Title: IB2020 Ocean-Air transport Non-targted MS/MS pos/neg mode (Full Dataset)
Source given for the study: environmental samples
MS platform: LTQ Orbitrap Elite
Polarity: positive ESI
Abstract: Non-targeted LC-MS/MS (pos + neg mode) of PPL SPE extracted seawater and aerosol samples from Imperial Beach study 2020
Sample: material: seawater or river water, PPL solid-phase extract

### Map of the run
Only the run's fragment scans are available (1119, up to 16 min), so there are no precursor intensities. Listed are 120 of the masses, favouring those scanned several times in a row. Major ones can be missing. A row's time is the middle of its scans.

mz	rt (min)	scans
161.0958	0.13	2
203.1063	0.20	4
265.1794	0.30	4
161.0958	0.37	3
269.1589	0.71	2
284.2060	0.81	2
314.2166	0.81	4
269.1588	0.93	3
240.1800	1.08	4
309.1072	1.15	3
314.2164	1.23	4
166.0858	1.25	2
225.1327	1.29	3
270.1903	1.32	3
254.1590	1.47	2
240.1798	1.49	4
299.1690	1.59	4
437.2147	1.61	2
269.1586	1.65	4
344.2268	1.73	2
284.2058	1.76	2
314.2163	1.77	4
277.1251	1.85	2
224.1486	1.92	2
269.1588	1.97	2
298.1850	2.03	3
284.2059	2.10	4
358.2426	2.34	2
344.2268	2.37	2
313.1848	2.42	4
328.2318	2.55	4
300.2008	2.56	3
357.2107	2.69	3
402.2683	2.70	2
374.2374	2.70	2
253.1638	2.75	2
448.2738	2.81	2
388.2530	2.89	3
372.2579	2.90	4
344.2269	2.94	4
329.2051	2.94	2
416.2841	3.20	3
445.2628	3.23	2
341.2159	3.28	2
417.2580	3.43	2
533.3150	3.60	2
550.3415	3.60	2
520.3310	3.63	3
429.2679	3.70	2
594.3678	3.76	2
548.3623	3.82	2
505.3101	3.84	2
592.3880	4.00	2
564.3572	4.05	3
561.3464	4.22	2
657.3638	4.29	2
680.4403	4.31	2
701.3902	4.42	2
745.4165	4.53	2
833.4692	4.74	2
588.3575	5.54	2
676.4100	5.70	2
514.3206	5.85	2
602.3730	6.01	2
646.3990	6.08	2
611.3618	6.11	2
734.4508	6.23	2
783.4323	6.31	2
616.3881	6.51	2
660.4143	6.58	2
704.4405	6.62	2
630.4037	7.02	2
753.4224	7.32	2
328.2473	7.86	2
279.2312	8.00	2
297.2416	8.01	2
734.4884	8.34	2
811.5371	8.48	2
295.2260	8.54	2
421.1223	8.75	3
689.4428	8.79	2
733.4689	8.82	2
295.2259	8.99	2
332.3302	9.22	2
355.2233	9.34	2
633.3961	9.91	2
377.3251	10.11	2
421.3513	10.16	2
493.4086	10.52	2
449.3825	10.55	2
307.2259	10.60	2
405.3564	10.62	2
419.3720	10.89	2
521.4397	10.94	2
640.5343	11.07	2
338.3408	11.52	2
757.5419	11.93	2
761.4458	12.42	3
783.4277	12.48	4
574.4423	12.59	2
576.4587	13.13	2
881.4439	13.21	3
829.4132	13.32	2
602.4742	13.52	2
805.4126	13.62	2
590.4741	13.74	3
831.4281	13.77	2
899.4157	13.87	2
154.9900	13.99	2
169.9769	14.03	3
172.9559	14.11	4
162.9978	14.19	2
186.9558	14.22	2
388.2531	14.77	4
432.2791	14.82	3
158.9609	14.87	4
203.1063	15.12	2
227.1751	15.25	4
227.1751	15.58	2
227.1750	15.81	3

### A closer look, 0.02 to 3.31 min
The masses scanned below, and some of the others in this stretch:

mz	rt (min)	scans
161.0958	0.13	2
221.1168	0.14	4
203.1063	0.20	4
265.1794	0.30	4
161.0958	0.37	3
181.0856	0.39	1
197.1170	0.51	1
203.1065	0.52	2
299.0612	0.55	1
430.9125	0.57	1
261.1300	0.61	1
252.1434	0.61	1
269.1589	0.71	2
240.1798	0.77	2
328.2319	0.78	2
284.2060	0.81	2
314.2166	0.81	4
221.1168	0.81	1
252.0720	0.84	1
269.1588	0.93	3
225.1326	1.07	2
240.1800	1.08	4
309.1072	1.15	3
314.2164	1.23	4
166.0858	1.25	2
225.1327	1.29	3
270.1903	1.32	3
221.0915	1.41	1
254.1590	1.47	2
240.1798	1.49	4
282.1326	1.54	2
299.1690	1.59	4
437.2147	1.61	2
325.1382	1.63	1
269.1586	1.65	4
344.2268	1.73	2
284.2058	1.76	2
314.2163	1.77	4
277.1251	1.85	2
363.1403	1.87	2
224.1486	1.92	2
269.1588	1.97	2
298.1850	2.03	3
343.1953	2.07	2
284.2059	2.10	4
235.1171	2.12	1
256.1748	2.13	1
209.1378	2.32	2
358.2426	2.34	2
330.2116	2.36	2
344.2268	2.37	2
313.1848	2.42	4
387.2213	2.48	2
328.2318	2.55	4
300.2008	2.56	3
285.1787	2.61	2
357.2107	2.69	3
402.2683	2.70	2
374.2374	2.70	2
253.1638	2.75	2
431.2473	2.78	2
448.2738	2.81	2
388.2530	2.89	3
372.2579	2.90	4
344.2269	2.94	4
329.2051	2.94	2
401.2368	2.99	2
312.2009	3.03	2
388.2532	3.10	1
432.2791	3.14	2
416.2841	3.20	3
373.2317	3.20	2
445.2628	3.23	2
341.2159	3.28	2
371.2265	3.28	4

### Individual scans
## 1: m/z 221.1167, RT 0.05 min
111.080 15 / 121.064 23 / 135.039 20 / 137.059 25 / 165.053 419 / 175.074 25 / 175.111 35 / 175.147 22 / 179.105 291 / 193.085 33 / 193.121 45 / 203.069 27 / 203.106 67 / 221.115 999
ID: C13H17O3+; most likely C13H16O3 as [M+H]+. No structure assigned.
Fragment ions: 121.064 C8H9O+ | 137.059 C8H9O2+ | 165.053 C9H9O3+ | 175.074 C11H11O2+ | 175.111 C12H15O+ | 179.105 C11H15O2+ | 193.085 C11H13O3+ | 193.121 C12H17O2+ | 203.106 C13H15O2+ | 221.115 precursor

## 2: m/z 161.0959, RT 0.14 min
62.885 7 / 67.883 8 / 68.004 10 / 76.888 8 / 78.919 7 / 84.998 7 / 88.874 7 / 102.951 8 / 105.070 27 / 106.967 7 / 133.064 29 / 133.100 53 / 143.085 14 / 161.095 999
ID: Ion formula probably C11H13O+.
Fragment ions: 105.070 C8H9+ | 133.064 C9H9O+ | 143.085 C11H11+ | 161.095 precursor

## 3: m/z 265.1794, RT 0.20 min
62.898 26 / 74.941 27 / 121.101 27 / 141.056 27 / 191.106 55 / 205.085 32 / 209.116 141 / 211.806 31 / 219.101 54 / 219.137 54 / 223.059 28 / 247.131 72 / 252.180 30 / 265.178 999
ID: Ion formula probably C16H25O3+.

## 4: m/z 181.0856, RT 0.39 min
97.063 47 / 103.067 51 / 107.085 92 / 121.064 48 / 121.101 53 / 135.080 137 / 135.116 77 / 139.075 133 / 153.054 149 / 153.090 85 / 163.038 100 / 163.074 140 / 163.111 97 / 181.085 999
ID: C10H13O3+; most likely C10H12O3 as [M+H]+. No structure assigned.
Fragment ions: 107.085 C8H11+ | 121.064 C8H9O+ | 135.080 C9H11O+ | 139.075 C8H11O2+ | 153.054 C8H9O3+ | 153.090 C9H13O2+ | 163.074 C10H11O2+ | 181.085 precursor

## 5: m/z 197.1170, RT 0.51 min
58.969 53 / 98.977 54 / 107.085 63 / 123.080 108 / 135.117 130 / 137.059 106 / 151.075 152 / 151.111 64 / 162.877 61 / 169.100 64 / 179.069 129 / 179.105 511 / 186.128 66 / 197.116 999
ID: Likely Loliolide, CC1(C)CC(O)CC2(C)OC(=O)C=C12 or a close isomer (C11H16O3, [M+H]+).
Fragment ions: 107.085 C8H11+ | 123.080 C8H11O+ | 135.117 C10H15+ | 137.059 C8H9O2+ | 151.075 C9H11O2+ | 151.111 C10H15O+ | 179.105 C11H15O2+ | 197.116 precursor
Chance of each structure for C11H16O3 [M+H]+: Loliolide, CC1(C)CC(O)CC2(C)OC(=O)C=C12 0.43 | not listed 0.57

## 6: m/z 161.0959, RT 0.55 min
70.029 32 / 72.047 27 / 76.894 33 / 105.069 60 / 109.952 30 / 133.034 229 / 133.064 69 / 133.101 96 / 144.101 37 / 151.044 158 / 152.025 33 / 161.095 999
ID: Ion formula C11H13O+; adduct and structure open. A better scan would help confirm this.

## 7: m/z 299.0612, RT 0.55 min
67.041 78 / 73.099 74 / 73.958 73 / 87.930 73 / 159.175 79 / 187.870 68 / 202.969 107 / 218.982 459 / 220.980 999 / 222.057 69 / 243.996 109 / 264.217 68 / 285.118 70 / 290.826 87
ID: Likely inorganic or metal-containing ion.

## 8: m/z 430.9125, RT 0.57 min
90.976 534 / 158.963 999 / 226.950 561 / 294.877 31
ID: Likely salt cluster ion.

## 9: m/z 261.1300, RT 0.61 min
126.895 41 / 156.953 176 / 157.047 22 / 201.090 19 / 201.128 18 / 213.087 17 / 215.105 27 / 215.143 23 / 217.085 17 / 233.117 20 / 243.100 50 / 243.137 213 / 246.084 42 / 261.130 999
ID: Probably not a sample metabolite as such: calcium adduct ion, CaC10H25N2OS+.

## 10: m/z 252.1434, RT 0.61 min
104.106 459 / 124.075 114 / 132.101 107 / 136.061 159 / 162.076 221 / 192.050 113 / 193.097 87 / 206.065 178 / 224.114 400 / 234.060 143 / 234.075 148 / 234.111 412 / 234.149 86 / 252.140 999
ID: Ion formula probably C10H22NO6+. A better scan would help confirm this.

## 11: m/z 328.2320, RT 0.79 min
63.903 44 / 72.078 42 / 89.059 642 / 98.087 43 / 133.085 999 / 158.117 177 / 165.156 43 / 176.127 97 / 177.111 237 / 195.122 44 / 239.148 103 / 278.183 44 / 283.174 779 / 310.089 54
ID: Tentatively CCOCCOCCOCCOCCOCCOCCO (C14H30O7, [M+NH4]+).
Fragment ions: 89.059 C4H9O2+ | 158.117 C8H16NO2+ | 176.127 C8H18NO3+ | 195.122 C8H19O5+ | 239.148 C10H23O6+ | 283.174 C12H27O7+
Chance of each structure for C14H30O7 [M+NH4]+: CCOCCOCCOCCOCCOCCOCCO 0.61 | not listed 0.39

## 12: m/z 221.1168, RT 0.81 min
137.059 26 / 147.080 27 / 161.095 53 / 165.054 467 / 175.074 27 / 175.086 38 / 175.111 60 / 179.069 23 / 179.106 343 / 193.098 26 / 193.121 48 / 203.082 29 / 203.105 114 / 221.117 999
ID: C13H17O3+; most likely C13H16O3 as [M+H]+. No structure assigned.
Fragment ions: 137.059 C8H9O2+ | 147.080 C10H11O+ | 161.095 C11H13O+ | 165.054 C9H9O3+ | 175.074 C11H11O2+ | 175.111 C12H15O+ | 179.069 C10H11O3+ | 179.106 C11H15O2+ | 193.121 C12H17O2+ | 203.105 C13H15O2+ | 221.117 precursor

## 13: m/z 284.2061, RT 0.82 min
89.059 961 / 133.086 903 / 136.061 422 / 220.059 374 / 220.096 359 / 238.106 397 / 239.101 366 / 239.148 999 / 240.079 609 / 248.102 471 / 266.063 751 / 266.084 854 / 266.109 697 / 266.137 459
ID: Ion formula C12H30NO6+; adduct and structure open. A better scan would help confirm this.

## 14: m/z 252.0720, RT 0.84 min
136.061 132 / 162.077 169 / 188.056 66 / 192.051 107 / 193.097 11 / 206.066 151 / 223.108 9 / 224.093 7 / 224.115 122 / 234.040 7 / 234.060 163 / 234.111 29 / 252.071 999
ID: Tentatively 2-(9H-purin-6-ylamino)butanedioic acid, O=C(O)CC(Nc1ncnc2[nH]cnc12)C(=O)O (C9H9N5O4, [M+H]+).
Fragment ions: 136.061 C5H6N5+ | 162.077 C7H8N5+ | 188.056 C8H6N5O+ | 192.051 C7H6N5O2+ | 206.066 C8H8N5O2+ | 234.060 C9H8N5O3+ | 252.071 precursor
Chance of each structure for C9H9N5O4 [M+H]+: 2-(9H-purin-6-ylamino)butanedioic acid, O=C(O)CC(Nc1ncnc2[nH]cnc12)C(=O)O 0.68 | not listed 0.32

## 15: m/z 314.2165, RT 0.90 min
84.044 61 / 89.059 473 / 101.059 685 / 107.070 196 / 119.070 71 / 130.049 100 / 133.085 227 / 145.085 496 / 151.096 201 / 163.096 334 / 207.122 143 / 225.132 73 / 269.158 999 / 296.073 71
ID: C13H32NO7+; most likely C13H28O7 as [M+NH4]+. No structure assigned.
Fragment ions: 89.059 C4H9O2+ | 101.059 C5H9O2+ | 107.070 C4H11O3+ | 119.070 C5H11O3+ | 145.085 C7H13O3+ | 151.096 C6H15O4+ | 163.096 C7H15O4+ | 225.132 C9H21O6+ | 269.158 C11H25O7+

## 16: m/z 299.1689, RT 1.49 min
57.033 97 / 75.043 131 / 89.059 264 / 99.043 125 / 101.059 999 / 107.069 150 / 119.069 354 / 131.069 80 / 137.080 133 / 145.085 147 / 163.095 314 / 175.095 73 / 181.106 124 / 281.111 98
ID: Candidate ion formulas, none certain: C12H27O8+ 0.65. If right, neutral C12H26O8, [M+H]+. If C12H27O8+: fragment formulas: 181.106 C7H17O5+, 163.095 C7H15O4+, 145.085 C7H13O3+, 137.080 C5H13O4+, 131.069 C6H11O3+, 119.069 C5H11O3+, 107.069 C4H11O3+, 101.059 C5H9O2+, 99.043 C5H7O2+, 89.059 C4H9O2+, 75.043 C3H7O2+, 57.033 C3H5O+. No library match.

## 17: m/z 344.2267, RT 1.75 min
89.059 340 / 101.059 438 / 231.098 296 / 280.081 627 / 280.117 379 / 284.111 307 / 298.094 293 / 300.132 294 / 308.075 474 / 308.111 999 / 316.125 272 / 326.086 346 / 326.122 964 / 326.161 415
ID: Ion formula probably C14H34NO8+.

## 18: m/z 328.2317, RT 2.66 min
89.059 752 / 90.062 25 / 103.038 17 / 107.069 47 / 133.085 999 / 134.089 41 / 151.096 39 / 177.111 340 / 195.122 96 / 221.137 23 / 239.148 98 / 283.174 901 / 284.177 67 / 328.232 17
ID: Tentatively CCOCCOCCOCCOCCOCCOCCO (C14H30O7, [M+NH4]+). Class: Organooxygen compounds.
Fragment ions: 89.059 C4H9O2+ | 107.069 C4H11O3+ | 195.122 C8H19O5+ | 239.148 C10H23O6+ | 283.174 C12H27O7+ | 328.232 precursor
Chance of each structure for C14H30O7 [M+NH4]+: CCOCCOCCOCCOCCOCCOCCO 0.63 | not listed 0.37

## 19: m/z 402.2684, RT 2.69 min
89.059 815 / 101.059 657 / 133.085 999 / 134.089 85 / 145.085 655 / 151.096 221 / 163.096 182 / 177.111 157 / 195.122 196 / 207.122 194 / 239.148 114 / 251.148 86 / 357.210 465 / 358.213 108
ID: C17H40NO9+; most likely C17H36O9 as [M+NH4]+. No structure assigned.
Fragment ions: 89.059 C4H9O2+ | 101.059 C5H9O2+ | 145.085 C7H13O3+ | 151.096 C6H15O4+ | 163.096 C7H15O4+ | 195.122 C8H19O5+ | 207.122 C9H19O5+ | 239.148 C10H23O6+ | 357.210 C15H33O9+

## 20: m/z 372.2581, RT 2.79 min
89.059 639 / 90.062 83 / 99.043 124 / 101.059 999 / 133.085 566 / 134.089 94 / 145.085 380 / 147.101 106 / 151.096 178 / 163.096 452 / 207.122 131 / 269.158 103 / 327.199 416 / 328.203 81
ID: C16H38NO8+; most likely C16H34O8 as [M+NH4]+. No structure assigned.
Fragment ions: 89.059 C4H9O2+ | 99.043 C5H7O2+ | 101.059 C5H9O2+ | 145.085 C7H13O3+ | 147.101 C7H15O3+ | 151.096 C6H15O4+ | 163.096 C7H15O4+ | 269.158 C11H25O7+ | 327.199 C14H31O8+

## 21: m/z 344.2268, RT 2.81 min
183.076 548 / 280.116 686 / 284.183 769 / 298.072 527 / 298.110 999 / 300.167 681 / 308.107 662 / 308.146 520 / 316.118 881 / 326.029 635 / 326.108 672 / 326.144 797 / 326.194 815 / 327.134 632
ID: Ion formula probably C14H34NO8+. A better scan would help confirm this.

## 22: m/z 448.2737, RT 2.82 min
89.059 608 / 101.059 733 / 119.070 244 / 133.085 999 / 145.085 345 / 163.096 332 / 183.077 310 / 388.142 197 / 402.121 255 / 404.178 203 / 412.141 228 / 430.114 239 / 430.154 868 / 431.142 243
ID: Ion formula C18H42NO11+; adduct and structure open. A better scan would help confirm this.

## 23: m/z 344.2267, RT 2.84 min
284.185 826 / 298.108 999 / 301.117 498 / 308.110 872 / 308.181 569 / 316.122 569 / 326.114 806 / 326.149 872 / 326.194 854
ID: Ion formula probably C14H34NO8+. A better scan would help confirm this.

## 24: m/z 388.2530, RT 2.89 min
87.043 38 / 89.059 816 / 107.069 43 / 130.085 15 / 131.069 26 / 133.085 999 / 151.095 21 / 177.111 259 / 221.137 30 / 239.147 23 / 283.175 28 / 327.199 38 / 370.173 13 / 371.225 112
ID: [M+NH4]+ of C16H34O9, probably Octaethylene glycol, OCCOCCOCCOCCOCCOCCOCCOCCO. Class: Organooxygen compounds.
Fragment ions: 89.059 C4H9O2+ (*CCOCCO) | 107.069 C4H11O3+ (*OCCOCCO) | 371.225 C16H35O9+
Chance of each structure for C16H34O9 [M+NH4]+: Octaethylene glycol, OCCOCCOCCOCCOCCOCCOCCOCCO 0.89 | not listed 0.11

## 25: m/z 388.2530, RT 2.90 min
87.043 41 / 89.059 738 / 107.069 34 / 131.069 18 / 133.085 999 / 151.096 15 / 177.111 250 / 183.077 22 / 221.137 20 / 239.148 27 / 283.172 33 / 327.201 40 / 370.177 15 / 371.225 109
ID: [M+NH4]+ of C16H34O9, probably Octaethylene glycol, OCCOCCOCCOCCOCCOCCOCCOCCO. Class: Organooxygen compounds.
Fragment ions: 87.043 C4H7O2+ | 89.059 C4H9O2+ (*CCOCCO) | 371.225 C16H35O9+
Chance of each structure for C16H34O9 [M+NH4]+: Octaethylene glycol, OCCOCCOCCOCCOCCOCCOCCOCCO 0.89 | not listed 0.11

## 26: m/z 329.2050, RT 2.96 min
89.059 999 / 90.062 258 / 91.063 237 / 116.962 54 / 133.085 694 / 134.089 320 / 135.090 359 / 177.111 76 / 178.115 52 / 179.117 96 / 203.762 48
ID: Low-mass fragments fit 89.059 C4H9O2+. Possible markers: 89.059 (polyethylene glycol unit). No confident formula. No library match.

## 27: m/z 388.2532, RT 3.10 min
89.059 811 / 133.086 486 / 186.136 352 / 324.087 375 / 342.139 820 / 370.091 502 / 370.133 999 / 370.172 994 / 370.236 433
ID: Ion formula probably C16H38NO9+.

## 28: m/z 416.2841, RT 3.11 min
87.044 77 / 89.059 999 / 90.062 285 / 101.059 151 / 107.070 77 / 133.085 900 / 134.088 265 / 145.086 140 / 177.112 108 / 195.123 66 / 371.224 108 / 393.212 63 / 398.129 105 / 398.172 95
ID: C18H42NO9+; most likely C18H38O9 as [M+NH4]+. No structure assigned. Class: Organooxygen compounds.
Fragment ions: 87.044 C4H7O2+ | 89.059 C4H9O2+ | 101.059 C5H9O2+ | 107.070 C4H11O3+ | 145.086 C7H13O3+
Chance of each structure for C18H38O9 [M+NH4]+: 3,6,9,12,15,18,21,24-octaoxahexacosan-1-ol, CCOCCOCCOCCOCCOCCOCCOCCOCCO 0.41 | not listed 0.59

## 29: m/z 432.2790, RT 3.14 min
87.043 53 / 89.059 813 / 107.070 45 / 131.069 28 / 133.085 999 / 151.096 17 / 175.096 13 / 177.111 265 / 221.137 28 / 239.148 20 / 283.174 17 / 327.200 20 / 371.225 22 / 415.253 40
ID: [M+NH4]+ of C18H38O10, probably Nonaethylene glycol, OCCOCCOCCOCCOCCOCCOCCOCCOCCO. Class: Organooxygen compounds.
Fragment ions: 87.043 C4H7O2+ | 89.059 C4H9O2+ (*CCOCCO) | 107.070 C4H11O3+ (*OCCOCCO)
Chance of each structure for C18H38O10 [M+NH4]+: Nonaethylene glycol, OCCOCCOCCOCCOCCOCCOCCOCCOCCO 0.88 | not listed 0.12

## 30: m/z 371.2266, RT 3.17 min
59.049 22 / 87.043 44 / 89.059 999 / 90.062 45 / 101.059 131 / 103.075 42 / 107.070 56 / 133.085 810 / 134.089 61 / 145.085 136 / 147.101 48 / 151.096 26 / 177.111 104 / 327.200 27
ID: Tentatively Octaethylene glycol, OCCOCCOCCOCCOCCOCCOCCOCCO (C16H34O9, [M+H]+). Class: Organooxygen compounds.
Fragment ions: 87.043 C4H7O2+ | 89.059 C4H9O2+ | 101.059 C5H9O2+ | 103.075 C5H11O2+ | 107.070 C4H11O3+ | 145.085 C7H13O3+ | 147.101 C7H15O3+
Chance of each structure for C16H34O9 [M+H]+: Octaethylene glycol, OCCOCCOCCOCCOCCOCCOCCOCCO 0.56 | not listed 0.44

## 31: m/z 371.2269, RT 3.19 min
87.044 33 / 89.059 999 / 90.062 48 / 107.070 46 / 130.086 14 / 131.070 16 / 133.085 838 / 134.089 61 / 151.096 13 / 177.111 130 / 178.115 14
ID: Tentatively Octaethylene glycol, OCCOCCOCCOCCOCCOCCOCCOCCO (C16H34O9, [M+H]+).
Fragment ions: 89.059 C4H9O2+ | 107.070 C4H11O3+
Chance of each structure for C16H34O9 [M+H]+: Octaethylene glycol, OCCOCCOCCOCCOCCOCCOCCOCCO 0.57 | not listed 0.43

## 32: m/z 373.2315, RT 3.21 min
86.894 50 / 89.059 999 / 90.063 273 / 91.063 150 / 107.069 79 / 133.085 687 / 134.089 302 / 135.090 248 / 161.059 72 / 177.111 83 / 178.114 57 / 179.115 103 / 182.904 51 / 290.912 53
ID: Ion formula probably C18H33N2O6+. A better scan would help confirm this.
Fragment ions: 89.059 C4H9O2+ | 107.069 C4H11O3+ | 135.090 C8H11N2+ | 161.059 C10H9O2+

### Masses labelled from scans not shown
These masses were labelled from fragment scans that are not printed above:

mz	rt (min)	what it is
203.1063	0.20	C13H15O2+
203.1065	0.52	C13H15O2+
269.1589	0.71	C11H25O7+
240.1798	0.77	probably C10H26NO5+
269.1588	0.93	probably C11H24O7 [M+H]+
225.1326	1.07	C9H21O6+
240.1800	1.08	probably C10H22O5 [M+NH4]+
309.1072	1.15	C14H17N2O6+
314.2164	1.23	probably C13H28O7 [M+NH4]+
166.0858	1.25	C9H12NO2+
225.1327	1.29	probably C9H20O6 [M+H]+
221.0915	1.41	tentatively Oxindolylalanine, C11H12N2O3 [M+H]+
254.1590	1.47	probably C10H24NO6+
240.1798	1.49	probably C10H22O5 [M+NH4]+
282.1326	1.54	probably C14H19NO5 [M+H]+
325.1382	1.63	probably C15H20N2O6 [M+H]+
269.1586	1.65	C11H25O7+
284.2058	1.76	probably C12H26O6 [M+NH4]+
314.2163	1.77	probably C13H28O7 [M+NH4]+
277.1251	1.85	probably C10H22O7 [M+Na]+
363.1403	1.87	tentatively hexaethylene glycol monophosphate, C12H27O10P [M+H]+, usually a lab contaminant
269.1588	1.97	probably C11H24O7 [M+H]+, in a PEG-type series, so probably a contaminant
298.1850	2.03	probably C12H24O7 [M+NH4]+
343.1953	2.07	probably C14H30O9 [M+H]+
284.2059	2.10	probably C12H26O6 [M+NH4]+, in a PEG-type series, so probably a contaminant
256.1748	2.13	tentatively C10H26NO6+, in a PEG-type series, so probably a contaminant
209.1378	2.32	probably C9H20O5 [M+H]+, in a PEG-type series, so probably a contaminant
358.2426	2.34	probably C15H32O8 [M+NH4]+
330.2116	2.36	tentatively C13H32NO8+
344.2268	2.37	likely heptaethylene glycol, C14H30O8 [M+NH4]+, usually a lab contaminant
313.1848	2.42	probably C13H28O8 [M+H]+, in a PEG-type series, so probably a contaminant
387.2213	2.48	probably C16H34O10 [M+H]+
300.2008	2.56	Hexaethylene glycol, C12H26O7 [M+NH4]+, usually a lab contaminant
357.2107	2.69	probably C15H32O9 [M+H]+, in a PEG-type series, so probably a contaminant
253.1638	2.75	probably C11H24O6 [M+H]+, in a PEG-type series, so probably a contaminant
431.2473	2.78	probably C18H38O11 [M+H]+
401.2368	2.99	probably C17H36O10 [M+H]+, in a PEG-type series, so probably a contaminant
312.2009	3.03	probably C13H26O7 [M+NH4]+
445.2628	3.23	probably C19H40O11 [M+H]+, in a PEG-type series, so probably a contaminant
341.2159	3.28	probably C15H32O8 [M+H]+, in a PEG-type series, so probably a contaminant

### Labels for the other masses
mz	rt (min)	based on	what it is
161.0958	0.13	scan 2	tentatively C11H13O+
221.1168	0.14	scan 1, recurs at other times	probably C13H16O3 [M+H]+ (perhaps background, or a peak's tail)
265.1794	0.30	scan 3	tentatively C16H25O3+
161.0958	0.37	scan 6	probably C11H13O+
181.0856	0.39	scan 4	probably C10H12O3 [M+H]+
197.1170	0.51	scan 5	likely Loliolide or an isomer, C11H16O3 [M+H]+
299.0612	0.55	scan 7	probably an inorganic or metal-containing ion
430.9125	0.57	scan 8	probably a salt cluster ion
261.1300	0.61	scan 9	probably a calcium adduct ion
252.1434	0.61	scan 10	tentatively C10H22NO6+
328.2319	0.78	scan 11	tentatively CCOCCOCCOCCOCCOCCOCCO, C14H30O7 [M+NH4]+, usually a lab contaminant
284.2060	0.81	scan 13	probably C12H30NO6+
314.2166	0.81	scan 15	probably C13H28O7 [M+NH4]+
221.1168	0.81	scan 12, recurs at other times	probably C13H16O3 [M+H]+ (perhaps background, or a peak's tail)
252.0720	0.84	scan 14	tentatively 2-(9H-purin-6-ylamino)butanedioic acid, C9H9N5O4 [M+H]+
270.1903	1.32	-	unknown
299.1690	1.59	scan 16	unknown
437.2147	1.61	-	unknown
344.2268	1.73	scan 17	tentatively C14H34NO8+, in a PEG-type series, so probably a contaminant
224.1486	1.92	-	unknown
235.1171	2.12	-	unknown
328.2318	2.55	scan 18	tentatively CCOCCOCCOCCOCCOCCOCCO, C14H30O7 [M+NH4]+, usually a lab contaminant
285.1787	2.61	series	likely an ethoxylated polymer, one of a series 44.026 Da apart in neutral mass
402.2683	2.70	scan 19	probably C17H36O9 [M+NH4]+
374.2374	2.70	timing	probably [M+NH4]+ of the molecule that gives 357.2107 (C15H32O9), in a PEG-type series, so probably a contaminant
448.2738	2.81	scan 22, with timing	probably [M+NH4]+ of the molecule that gives 431.2473 (C18H38O11)
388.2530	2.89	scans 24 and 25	likely Octaethylene glycol, C16H34O9 [M+NH4]+, usually a lab contaminant
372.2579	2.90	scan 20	probably C16H34O8 [M+NH4]+, in a PEG-type series, so probably a contaminant
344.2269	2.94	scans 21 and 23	tentatively C14H34NO8+, in a PEG-type series, so probably a contaminant
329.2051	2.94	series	likely an ethoxylated polymer, one of a series 44.026 Da apart in neutral mass
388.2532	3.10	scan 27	tentatively C16H38NO9+, in a PEG-type series, so probably a contaminant
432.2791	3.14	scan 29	likely Nonaethylene glycol, C18H38O10 [M+NH4]+, usually a lab contaminant
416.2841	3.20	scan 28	probably C18H38O9 [M+NH4]+, in a PEG-type series, so probably a contaminant
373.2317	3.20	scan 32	tentatively C18H33N2O6+
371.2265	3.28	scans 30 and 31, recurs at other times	tentatively Octaethylene glycol, C16H34O9 [M+H]+, usually a lab contaminant (perhaps background, or a peak's tail)

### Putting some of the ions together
- At 2.69 min, 2 masses probably come from one molecule, C15H32O9, in a PEG-type series, so probably a contaminant: 357.2107 [M+H]+ and 374.2374 [M+NH4]+.
- At 2.78 min, 2 masses probably come from one molecule, C18H38O11: 431.2473 [M+H]+ and 448.2738 [M+NH4]+.